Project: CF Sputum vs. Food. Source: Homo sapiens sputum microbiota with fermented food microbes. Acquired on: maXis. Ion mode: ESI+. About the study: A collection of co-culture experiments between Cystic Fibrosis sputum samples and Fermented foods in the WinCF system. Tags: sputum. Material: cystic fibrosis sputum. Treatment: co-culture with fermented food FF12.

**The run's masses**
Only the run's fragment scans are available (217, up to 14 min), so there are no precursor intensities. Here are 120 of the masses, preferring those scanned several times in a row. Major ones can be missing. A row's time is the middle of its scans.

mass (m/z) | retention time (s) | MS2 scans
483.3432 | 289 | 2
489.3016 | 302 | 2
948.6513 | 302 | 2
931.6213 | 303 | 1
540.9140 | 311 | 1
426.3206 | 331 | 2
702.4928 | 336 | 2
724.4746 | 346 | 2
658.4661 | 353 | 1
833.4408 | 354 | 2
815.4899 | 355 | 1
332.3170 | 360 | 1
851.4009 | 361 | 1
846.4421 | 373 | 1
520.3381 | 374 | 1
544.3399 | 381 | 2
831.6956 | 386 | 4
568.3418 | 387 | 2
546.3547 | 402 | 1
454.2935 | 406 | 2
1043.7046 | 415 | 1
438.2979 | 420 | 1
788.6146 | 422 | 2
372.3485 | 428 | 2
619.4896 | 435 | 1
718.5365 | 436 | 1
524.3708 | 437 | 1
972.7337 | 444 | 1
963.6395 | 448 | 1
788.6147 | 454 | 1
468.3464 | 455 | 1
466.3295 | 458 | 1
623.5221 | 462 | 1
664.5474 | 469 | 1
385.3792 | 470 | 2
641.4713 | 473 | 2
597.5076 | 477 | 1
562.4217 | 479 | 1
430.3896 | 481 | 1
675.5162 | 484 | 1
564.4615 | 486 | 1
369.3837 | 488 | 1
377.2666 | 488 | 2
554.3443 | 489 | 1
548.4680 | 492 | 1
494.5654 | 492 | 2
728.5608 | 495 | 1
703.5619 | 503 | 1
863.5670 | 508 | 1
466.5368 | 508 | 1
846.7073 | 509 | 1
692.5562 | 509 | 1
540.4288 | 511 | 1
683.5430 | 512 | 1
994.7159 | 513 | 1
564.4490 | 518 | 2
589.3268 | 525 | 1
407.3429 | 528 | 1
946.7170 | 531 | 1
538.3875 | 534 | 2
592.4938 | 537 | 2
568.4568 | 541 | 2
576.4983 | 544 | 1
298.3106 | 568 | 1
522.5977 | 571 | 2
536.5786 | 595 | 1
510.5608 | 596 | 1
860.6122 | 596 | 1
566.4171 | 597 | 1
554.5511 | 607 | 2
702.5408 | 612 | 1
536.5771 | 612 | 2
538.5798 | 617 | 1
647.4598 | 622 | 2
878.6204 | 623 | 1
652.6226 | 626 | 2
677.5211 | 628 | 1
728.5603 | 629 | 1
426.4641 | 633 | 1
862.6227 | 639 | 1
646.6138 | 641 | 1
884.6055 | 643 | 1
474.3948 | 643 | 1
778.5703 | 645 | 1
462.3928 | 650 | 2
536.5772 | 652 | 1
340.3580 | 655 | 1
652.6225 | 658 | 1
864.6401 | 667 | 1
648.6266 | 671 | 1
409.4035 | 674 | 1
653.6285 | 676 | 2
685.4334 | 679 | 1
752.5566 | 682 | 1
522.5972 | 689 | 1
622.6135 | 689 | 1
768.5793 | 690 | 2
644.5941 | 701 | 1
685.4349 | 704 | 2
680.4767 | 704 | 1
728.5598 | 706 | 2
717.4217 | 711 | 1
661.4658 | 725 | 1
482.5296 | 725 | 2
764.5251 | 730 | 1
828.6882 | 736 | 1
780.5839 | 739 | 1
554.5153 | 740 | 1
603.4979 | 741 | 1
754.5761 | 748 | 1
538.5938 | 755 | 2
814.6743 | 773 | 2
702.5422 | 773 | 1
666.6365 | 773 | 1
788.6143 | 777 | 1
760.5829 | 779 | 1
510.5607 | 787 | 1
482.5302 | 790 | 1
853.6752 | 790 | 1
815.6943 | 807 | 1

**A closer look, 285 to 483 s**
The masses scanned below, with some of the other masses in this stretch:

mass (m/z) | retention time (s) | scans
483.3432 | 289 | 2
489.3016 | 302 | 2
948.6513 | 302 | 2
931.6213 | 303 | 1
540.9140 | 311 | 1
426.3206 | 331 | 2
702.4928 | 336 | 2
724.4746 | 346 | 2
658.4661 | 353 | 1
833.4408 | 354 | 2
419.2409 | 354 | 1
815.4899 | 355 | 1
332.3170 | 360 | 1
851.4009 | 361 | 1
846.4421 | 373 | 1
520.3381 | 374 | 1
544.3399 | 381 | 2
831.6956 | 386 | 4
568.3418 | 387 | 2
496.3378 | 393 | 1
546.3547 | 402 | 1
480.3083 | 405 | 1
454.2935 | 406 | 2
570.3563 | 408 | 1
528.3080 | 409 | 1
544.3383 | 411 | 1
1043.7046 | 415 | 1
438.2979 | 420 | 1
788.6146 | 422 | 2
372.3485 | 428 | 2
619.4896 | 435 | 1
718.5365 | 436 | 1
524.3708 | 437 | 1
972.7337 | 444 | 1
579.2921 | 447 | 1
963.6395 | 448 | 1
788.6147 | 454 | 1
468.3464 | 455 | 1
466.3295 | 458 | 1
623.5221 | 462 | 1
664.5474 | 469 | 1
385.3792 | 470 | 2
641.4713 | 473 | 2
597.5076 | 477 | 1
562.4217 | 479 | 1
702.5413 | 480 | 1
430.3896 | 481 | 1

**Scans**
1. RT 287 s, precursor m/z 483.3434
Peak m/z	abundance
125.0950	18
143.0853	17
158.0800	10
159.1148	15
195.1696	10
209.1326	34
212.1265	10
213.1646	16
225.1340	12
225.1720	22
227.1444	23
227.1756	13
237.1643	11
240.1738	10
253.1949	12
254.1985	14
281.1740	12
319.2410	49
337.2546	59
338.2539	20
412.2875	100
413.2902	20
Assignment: The ion is C26H47N2O6+.
Assigned peaks:
  143.0853 = C11H11+
  209.1326 = C16H17+
  213.1646 = C16H21+
  225.1340 = C9H21O6+
  227.1444 = C16H19O+
  227.1756 = C12H23N2O2+
  237.1643 = C18H21+
  253.1949 = C19H25+
  281.1740 = C16H25O4+
  319.2410 = C24H31+
  337.2546 = C24H33O+
  338.2539 = C16H36NO6+

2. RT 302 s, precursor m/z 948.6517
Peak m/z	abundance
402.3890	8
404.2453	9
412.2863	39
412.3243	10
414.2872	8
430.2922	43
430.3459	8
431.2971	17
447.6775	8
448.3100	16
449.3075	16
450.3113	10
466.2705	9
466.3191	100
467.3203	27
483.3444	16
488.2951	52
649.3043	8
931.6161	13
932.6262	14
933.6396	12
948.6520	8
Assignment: The ion is C52H90N3O12+. This ion alone may not settle the call.
Assigned peaks:
  404.2453 = C23H34NO5+
  412.2863 = C26H38NO3+
  414.2872 = C22H40NO6+
  430.2922 = C21H40N3O6+
  430.3459 = C31H44N+
  448.3100 = C29H40N2O2+•
  449.3075 = C30H41O3+
  450.3113 = C28H40N3O2+
  466.2705 = C27H36N3O4+
  483.3444 = C26H47N2O6+
  932.6262 = C51H86N3O12+
  948.6520 = C52H90N3O12+ precursor

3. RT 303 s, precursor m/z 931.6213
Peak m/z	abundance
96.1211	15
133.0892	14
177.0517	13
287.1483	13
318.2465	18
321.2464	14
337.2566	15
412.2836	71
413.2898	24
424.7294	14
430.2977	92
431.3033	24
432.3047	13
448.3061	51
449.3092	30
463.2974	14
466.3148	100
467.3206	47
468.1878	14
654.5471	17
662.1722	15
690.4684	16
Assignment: The ion is C52H87N2O12+. This scan alone may not settle the call.
Assigned peaks:
  133.0892 = C9H11N+•
  177.0517 = C5H9N2O5+
  287.1483 = C14H23O6+
  321.2464 = C23H31N+•
  412.2836 = C26H38NO3+
  430.2977 = C26H40NO4+
  448.3061 = C26H42NO5+
  449.3092 = C33H39N+•
  463.2974 = C29H39N2O3+
  468.1878 = C22H30NO10+
  654.5471 = C42H72NO4+

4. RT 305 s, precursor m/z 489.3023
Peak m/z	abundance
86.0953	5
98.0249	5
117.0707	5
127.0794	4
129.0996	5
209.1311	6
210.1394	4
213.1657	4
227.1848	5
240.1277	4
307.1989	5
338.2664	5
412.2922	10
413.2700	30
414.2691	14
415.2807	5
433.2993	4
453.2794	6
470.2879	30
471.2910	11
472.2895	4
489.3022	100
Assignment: Tentative composition C26H43NNaO6+. What was isolated is the M+1 isotope of that ion.

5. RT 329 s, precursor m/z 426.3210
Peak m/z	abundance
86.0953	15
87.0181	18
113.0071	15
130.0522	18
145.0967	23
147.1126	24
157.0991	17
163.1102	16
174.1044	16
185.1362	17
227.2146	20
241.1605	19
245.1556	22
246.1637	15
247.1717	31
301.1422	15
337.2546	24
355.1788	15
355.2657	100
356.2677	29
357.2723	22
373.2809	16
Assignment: Tentative composition C24H44NO5+. Much of the strong signal is not assigned to this ion.

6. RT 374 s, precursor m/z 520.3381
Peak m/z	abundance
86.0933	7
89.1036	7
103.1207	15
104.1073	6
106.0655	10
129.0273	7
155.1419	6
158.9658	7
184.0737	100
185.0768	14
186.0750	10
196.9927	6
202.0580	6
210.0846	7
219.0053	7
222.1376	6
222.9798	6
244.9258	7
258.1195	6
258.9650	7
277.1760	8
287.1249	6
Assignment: LPC 18:2, C26H50NO7P, [M+H]+; lysophosphatidylcholine by its class-specific fragments.
Assigned peaks:
  104.1073 = C5H14NO+
  106.0655 = C7H8N+
  219.0053 = C7H8O6P+
  287.1249 = C10H24O7P+

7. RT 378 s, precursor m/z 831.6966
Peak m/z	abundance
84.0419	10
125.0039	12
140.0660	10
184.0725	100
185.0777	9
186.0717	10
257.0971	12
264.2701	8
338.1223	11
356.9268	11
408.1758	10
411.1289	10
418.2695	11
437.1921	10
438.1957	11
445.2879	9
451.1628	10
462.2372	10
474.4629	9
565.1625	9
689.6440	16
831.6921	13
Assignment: A weak lead: SM 42:1;O3, C47H95N2O7P, [M+H]+.

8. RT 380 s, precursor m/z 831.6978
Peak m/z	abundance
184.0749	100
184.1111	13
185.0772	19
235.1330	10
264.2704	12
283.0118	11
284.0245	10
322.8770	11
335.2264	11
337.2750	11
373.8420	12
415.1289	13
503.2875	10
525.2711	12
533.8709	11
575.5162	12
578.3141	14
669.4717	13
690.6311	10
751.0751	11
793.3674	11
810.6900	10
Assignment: Tentative composition C47H96N2O7P+. This scan alone may not settle the call.

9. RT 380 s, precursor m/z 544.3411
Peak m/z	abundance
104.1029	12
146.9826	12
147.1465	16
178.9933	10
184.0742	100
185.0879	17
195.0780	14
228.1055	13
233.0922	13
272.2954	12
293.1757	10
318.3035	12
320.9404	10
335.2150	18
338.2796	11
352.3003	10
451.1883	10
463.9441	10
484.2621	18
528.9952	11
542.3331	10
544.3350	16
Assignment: Likely formula C28H50NO7P ([M+H]+, ion C28H51NO7P+). Likely class: Glycerophospholipids.
Assigned peaks:
  195.0780 = C7H16O4P+
  272.2954 = C17H38NO+
  293.1757 = C17H25O4+
  352.3003 = C25H38N+

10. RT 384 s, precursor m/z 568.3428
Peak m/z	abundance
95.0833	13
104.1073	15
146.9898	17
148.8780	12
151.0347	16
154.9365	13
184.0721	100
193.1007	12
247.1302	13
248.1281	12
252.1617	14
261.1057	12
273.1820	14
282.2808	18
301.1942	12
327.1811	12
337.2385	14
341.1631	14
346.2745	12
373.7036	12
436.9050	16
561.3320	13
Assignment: lysophosphatidylcholine; LPC 22:6; C30H50NO7P; [M+H]+.
Assigned peaks:
  104.1073 = C5H14NO+
  193.1007 = C15H13+
  248.1281 = C14H18NO3+
  282.2808 = C18H36NO+
  337.2385 = C20H33O4+
  346.2745 = C22H36NO2+

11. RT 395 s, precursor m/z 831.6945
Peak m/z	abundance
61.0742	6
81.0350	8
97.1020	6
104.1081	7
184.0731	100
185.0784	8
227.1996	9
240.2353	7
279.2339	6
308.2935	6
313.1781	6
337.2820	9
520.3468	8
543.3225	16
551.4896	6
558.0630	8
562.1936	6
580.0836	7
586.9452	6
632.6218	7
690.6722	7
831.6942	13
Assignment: Tentative composition C47H96N2O7P+.
Assigned peaks:
  97.1020 = C7H13+
  104.1081 = C5H14NO+
  313.1781 = C13H30O6P+
  551.4896 = C30H68N2O4P+
  831.6942 = C47H96N2O7P+ precursor

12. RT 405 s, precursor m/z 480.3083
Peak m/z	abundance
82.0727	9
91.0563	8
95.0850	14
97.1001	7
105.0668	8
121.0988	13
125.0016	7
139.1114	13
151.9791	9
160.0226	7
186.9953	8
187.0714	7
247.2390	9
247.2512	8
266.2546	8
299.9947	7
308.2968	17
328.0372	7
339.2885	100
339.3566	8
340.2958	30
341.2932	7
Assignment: Lipid: LPE 18:1 (C23H46NO7P, [M+H]+).
Assigned peaks:
  95.0850 = C7H11+
  139.1114 = C9H15O+
  308.2968 = C20H38NO+
  339.2885 = C21H39O3+

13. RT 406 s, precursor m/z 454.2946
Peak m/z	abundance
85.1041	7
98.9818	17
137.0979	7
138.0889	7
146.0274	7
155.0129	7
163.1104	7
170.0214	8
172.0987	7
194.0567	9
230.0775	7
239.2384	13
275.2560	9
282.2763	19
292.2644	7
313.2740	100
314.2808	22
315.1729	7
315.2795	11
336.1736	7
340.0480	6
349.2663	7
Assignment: [M+H]+ of LPE 16:0, C21H44NO7P (rule-based lipid annotation). Branching and the place of the chain on the backbone are not determined.
Assigned peaks:
  170.0214 = C3H9NO5P+
  239.2384 = C16H31O+
  292.2644 = C19H34NO+
  313.2740 = C19H37O3+

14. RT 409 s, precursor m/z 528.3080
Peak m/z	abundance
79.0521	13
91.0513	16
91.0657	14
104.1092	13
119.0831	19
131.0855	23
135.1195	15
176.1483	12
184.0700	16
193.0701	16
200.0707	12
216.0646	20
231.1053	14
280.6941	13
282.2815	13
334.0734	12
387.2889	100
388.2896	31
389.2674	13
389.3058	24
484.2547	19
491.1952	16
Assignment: Tentative composition C27H47NO7P+.

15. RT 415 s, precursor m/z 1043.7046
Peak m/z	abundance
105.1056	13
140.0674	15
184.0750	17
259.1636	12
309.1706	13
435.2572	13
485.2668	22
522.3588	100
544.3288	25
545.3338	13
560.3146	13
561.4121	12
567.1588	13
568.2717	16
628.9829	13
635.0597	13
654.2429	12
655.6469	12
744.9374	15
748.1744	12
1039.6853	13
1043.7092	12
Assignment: Tentative composition C52H105N2O14P2+. This ion alone may not settle the call. Much of the strong signal is not assigned to this ion.

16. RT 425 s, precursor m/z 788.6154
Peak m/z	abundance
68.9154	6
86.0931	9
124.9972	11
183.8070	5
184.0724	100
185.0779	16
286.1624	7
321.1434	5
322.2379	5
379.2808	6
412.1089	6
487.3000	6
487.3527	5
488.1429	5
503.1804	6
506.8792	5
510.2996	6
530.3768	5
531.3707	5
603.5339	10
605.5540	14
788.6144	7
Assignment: Level 3: PC 36:1 | C44H86NO8P | [M+H]+.
Assigned peaks:
  322.2379 = C19H32NO3+
  603.5339 = C39H71O4+
  788.6144 = C44H87NO8P+ precursor

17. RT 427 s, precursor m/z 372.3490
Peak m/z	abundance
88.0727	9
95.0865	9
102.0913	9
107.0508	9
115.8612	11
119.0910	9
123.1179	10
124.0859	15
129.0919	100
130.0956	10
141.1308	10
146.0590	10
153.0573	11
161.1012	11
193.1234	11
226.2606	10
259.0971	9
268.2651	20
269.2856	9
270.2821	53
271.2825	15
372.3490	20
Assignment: Tentative composition C22H46NO3+. This scan alone may not settle the call.

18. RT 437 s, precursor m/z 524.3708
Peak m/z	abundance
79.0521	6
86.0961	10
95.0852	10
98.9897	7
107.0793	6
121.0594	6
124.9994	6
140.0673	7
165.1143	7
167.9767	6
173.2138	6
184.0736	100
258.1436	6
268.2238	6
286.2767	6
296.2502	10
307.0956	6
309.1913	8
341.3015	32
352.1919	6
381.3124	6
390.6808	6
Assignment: The ion is C26H55NO7P+.
Assigned peaks:
  86.0961 = C5H12N+
  95.0852 = C7H11+
  124.9994 = C2H6O4P+
  381.3124 = C20H46O4P+

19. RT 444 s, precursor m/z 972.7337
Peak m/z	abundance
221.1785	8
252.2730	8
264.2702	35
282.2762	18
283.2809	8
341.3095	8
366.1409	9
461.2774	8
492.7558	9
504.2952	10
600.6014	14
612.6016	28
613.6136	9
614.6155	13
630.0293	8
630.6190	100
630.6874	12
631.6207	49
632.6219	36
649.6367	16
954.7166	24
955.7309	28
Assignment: Likely formula C54H101NO13 ([M+H]+, ion C54H102NO13+).

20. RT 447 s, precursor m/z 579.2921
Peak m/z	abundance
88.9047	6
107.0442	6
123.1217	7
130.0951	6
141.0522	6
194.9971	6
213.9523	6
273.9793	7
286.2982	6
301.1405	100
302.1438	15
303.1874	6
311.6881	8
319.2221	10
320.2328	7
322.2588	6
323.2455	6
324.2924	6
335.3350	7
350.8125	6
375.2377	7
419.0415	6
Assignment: Tentative composition C32H44NaO8+.
Assigned peaks:
  141.0522 = C5H10NaO3+
  301.1405 = C16H22NaO4+

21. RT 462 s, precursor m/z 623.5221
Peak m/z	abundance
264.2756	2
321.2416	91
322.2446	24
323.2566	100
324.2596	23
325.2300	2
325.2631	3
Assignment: The ion is C36H72NaO6+.
Assigned peaks:
  323.2566 = C18H36NaO3+

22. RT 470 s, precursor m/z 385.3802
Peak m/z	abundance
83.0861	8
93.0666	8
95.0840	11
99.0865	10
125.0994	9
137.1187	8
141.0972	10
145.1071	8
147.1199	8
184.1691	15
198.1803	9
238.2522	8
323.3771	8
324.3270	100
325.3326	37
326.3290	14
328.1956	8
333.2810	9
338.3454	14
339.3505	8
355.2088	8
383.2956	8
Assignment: Small ions: 83.0861 C6H11+. No formula scored well. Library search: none.

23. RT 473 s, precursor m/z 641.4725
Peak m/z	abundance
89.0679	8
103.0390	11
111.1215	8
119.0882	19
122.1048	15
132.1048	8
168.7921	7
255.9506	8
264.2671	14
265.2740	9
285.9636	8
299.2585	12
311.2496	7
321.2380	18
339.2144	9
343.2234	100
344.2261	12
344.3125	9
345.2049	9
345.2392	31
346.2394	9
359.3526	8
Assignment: Small ions: 103.0390 C4H7O3+. Ranked ion formulas (unconfirmed): C35H65N2O8+ 0.16. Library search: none.

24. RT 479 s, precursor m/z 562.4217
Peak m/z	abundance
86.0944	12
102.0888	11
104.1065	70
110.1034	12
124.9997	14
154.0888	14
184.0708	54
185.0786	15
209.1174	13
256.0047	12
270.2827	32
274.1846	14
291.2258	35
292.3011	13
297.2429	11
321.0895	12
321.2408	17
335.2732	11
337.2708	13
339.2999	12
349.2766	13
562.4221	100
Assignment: Tentative composition C30H61NO6P+.

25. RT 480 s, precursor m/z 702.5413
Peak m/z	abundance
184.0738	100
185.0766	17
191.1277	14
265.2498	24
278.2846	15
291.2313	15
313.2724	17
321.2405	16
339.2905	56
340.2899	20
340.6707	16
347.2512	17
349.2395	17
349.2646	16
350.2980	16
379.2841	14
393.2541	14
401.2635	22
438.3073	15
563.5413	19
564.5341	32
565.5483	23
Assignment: Formula only (level 4): ion C39H77NO7P+; adduct uncertain.
Assigned peaks:
  191.1277 = C9H19O4+
  278.2846 = C19H36N+
  291.2313 = C19H31O2+
  339.2905 = C21H39O3+
  349.2395 = C21H33O4+
  379.2841 = C23H39O4+
  563.5413 = C37H71O3+
  564.5341 = C36H70NO3+

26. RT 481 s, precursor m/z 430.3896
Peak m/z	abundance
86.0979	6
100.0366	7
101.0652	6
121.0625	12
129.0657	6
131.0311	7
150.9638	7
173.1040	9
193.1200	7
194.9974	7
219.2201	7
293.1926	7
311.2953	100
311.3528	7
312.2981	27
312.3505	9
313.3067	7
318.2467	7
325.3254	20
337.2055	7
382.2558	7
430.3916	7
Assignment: Tentative composition C25H52NO4+.
Assigned peaks:
  311.2953 = C20H39O2+
  430.3916 = C25H52NO4+ precursor

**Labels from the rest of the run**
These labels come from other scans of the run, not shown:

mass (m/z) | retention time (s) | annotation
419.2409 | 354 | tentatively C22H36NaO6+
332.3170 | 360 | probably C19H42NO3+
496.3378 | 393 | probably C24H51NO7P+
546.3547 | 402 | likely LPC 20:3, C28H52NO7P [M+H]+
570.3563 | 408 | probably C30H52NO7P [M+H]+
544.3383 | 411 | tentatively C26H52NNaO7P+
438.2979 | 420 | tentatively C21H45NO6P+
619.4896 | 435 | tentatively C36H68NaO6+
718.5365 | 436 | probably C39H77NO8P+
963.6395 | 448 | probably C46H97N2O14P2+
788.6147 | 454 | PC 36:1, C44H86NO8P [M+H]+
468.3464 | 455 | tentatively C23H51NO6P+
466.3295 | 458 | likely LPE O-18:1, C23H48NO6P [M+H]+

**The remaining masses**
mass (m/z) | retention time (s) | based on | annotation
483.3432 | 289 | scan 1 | C26H47N2O6+
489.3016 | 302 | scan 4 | perhaps an isotope peak of C26H43NNaO6+
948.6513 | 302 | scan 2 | probably C52H90N3O12+
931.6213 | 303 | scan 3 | probably C52H87N2O12+
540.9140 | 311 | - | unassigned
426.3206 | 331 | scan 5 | tentatively C24H44NO5+ (the spectrum may be mixed)
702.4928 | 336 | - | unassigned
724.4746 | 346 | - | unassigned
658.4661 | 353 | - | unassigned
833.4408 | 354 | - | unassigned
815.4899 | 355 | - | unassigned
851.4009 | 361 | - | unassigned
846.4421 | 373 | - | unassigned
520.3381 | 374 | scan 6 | LPC 18:2, C26H50NO7P [M+H]+
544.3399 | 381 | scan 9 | probably C28H50NO7P [M+H]+
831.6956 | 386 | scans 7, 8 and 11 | tentatively SM 42:1;O3, C47H95N2O7P [M+H]+
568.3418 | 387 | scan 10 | LPC 22:6, C30H50NO7P [M+H]+
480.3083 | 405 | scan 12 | LPE 18:1, C23H46NO7P [M+H]+
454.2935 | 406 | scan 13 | LPE 16:0, C21H44NO7P [M+H]+
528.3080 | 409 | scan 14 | tentatively C27H47NO7P+
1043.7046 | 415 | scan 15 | tentatively C52H105N2O14P2+ (the spectrum may be mixed)
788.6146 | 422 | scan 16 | PC 36:1, C44H86NO8P [M+H]+
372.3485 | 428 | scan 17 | tentatively C22H46NO3+
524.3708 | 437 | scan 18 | C26H55NO7P+
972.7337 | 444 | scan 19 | probably C54H101NO13 [M+H]+
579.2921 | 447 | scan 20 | tentatively C32H44NaO8+
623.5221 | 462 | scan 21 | C36H72NaO6+
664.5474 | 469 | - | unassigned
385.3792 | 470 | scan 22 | unassigned
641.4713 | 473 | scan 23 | unassigned
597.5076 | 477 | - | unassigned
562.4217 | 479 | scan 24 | tentatively C30H61NO6P+
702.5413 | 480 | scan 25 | C39H77NO7P+
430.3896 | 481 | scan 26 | tentatively C25H52NO4+